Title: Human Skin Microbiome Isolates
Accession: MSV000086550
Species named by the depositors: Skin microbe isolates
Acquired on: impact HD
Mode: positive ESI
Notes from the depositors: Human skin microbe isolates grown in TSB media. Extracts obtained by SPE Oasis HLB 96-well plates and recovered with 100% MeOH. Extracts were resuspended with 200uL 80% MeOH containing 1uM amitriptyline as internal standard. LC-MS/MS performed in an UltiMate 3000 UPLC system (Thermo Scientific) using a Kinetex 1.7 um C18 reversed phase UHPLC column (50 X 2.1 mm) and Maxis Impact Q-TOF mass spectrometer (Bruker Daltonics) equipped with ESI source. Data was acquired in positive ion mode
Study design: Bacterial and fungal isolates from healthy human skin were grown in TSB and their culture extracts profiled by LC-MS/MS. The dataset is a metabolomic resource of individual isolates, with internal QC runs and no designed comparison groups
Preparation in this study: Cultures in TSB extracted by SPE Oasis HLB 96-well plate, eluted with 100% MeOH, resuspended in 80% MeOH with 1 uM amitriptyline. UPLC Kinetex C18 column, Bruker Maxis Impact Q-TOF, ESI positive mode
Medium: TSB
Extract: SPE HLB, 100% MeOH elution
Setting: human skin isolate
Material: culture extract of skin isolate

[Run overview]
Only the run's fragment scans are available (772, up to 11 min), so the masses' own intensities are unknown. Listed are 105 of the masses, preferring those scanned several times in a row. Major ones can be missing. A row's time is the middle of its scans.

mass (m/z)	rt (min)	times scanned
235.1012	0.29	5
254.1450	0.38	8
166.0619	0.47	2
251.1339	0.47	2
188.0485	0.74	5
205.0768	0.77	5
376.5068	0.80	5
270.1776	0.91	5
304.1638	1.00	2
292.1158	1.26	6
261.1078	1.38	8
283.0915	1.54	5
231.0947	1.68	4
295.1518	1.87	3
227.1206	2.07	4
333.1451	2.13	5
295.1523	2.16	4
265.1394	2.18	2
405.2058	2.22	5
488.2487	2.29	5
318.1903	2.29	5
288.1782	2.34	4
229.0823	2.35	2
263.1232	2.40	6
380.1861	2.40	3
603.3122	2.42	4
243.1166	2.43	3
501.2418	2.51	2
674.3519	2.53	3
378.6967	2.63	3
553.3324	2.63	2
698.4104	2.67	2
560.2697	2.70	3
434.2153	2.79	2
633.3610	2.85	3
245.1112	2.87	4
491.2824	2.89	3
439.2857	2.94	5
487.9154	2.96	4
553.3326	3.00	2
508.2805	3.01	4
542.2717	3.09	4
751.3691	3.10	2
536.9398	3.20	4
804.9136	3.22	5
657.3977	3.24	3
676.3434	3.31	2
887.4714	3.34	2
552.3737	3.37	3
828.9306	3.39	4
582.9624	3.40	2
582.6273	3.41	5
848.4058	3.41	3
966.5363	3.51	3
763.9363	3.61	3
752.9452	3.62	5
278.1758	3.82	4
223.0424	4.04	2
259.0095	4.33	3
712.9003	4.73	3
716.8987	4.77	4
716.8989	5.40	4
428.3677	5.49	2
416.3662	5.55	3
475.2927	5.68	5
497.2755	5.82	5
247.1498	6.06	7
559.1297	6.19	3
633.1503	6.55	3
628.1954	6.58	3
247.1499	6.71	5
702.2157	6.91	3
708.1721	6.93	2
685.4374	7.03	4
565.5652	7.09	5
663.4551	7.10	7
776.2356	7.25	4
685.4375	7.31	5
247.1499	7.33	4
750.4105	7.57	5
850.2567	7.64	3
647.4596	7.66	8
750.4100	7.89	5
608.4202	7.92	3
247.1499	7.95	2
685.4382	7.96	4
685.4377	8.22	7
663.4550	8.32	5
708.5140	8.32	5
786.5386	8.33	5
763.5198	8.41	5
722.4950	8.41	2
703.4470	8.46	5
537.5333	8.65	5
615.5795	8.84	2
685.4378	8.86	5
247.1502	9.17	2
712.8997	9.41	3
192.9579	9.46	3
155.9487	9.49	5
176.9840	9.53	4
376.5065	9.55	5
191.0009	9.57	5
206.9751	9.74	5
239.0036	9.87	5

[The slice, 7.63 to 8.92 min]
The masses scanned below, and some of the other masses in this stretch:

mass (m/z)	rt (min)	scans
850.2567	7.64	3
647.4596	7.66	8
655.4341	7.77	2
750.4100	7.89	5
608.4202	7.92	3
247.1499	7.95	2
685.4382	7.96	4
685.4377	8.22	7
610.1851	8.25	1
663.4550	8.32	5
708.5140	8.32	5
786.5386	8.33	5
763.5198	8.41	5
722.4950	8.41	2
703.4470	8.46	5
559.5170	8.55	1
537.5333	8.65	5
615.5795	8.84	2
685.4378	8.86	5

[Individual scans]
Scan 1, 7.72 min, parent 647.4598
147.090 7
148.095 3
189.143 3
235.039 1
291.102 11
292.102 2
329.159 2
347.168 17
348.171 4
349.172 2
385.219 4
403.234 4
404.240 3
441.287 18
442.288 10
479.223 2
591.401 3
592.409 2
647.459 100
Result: The ion is C42H64O3P+. This scan alone may not settle the call.

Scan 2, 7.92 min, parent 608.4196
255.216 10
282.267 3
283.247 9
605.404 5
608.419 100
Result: Best ion formula, uncertain: C31H64NO6P2+. This scan alone may not settle the call.

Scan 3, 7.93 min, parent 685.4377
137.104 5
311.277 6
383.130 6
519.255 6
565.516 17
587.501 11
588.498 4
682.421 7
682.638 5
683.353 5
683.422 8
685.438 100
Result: The ion is C42H63NaO4P+. This ion alone may not settle the call.

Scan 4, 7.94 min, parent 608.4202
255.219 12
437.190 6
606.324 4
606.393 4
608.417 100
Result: Best ion formula, uncertain: C31H64NO6P2+. This scan alone may not settle the call.

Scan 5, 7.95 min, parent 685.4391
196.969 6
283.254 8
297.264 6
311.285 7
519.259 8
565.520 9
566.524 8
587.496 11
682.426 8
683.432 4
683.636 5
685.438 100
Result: Best ion formula, uncertain: C42H63NaO4P+. This ion alone may not settle the call.

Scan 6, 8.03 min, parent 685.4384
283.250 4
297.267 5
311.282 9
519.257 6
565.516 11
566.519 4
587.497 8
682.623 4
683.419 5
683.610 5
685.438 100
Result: Best ion formula, uncertain: C42H63NaO4P+. This ion alone may not settle the call.

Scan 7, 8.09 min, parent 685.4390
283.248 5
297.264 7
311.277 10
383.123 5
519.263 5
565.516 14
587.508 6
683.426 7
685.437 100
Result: Best ion formula, uncertain: C42H63NaO4P+. This ion alone may not settle the call.

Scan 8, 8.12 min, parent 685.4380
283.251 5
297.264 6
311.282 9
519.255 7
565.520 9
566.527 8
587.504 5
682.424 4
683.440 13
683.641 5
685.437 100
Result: Best ion formula, uncertain: C42H63NaO4P+. This ion alone may not settle the call.

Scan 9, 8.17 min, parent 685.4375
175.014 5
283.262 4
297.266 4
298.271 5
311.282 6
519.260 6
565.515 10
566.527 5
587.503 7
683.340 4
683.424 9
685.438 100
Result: Best ion formula, uncertain: C42H63NaO4P+. This ion alone may not settle the call.

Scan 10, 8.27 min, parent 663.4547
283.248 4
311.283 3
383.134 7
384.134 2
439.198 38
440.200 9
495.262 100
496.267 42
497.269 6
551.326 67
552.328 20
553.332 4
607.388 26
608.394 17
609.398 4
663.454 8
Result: The ion is C42H64O4P+. This scan alone may not settle the call.

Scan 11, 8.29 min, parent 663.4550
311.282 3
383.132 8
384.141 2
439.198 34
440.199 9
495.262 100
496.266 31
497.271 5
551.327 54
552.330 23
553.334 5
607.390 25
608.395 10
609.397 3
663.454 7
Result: The ion is C42H64O4P+. This scan alone may not settle the call.

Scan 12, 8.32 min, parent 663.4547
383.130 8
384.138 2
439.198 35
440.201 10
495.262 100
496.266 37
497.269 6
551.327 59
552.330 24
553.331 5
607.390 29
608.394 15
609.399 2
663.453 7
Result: The ion is C42H64O4P+. This scan alone may not settle the call.

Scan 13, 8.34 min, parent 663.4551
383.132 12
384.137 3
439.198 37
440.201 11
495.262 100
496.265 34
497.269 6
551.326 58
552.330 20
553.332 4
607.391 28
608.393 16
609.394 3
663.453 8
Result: The ion is C42H64O4P+. This scan alone may not settle the call.

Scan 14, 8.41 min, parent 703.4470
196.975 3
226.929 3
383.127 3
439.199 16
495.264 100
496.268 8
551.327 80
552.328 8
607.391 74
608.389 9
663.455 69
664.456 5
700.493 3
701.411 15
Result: Best ion formula, uncertain: C42H65NaO5P+.
Fragment ions: 607.391: C38H56O4P+; 663.455: C42H64O4P+

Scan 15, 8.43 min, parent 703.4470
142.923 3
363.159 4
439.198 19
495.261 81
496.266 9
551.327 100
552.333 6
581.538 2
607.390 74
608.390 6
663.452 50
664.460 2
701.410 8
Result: Best ion formula, uncertain: C42H65NaO5P+.

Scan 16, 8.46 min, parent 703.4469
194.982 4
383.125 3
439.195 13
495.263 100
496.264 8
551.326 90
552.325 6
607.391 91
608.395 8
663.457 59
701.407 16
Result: Best ion formula, uncertain: C42H65NaO5P+.
Fragment ions: 194.982: C6H5NaO4P+; 495.263: C28H41NaO4P+; 551.326: C32H49NaO4P+; 607.391: C38H56O4P+

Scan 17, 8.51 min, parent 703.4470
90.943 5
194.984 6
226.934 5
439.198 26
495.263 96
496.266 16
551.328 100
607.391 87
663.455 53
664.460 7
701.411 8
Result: Best ion formula, uncertain: C42H65NaO5P+.
Fragment ions: 495.263: C28H41NaO4P+; 551.328: C34H48O4P+; 607.391: C38H56O4P+; 663.455: C42H64O4P+

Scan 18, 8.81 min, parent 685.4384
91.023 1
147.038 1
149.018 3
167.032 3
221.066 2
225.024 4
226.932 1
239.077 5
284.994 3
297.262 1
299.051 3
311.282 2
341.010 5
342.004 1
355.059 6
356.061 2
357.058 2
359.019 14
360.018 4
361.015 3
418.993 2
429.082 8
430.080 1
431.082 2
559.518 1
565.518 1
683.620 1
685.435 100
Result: Best ion formula, uncertain: C42H63NaO4P+. This ion alone may not settle the call.

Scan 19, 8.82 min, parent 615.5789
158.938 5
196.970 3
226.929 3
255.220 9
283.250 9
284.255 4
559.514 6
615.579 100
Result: Best ion formula, uncertain: C38H76N2NaO2+. This scan alone may not settle the call.

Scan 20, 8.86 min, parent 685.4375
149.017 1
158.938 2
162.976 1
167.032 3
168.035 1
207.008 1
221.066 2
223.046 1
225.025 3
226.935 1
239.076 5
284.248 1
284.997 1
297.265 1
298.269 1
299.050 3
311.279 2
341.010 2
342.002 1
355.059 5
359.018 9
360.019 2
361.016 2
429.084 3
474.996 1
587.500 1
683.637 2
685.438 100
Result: Best ion formula, uncertain: C42H63NaO4P+. This ion alone may not settle the call.

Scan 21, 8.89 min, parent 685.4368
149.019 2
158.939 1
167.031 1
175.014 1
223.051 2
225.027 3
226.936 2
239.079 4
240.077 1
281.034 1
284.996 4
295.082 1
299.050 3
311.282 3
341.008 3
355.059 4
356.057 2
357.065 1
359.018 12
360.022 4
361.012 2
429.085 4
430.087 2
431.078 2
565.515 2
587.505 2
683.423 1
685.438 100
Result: The ion is C42H63NaO4P+. This ion alone may not settle the call.

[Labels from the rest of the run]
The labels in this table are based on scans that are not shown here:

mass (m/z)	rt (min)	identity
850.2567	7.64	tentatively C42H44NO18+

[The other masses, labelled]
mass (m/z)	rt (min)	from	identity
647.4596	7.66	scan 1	probably C42H64O3P+
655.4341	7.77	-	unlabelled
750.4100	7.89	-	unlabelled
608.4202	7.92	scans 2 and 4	tentatively C31H64NO6P2+
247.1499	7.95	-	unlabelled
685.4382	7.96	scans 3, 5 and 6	probably C42H63NaO4P+
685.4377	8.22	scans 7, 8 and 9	tentatively C42H63NaO4P+
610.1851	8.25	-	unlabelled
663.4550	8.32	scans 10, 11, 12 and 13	probably C42H64O4P+
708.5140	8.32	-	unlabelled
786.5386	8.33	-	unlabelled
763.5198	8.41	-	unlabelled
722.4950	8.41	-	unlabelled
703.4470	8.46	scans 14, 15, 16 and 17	tentatively C42H65NaO5P+
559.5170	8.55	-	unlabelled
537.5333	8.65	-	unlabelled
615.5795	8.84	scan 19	tentatively C38H76N2NaO2+
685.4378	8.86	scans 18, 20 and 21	tentatively C42H63NaO4P+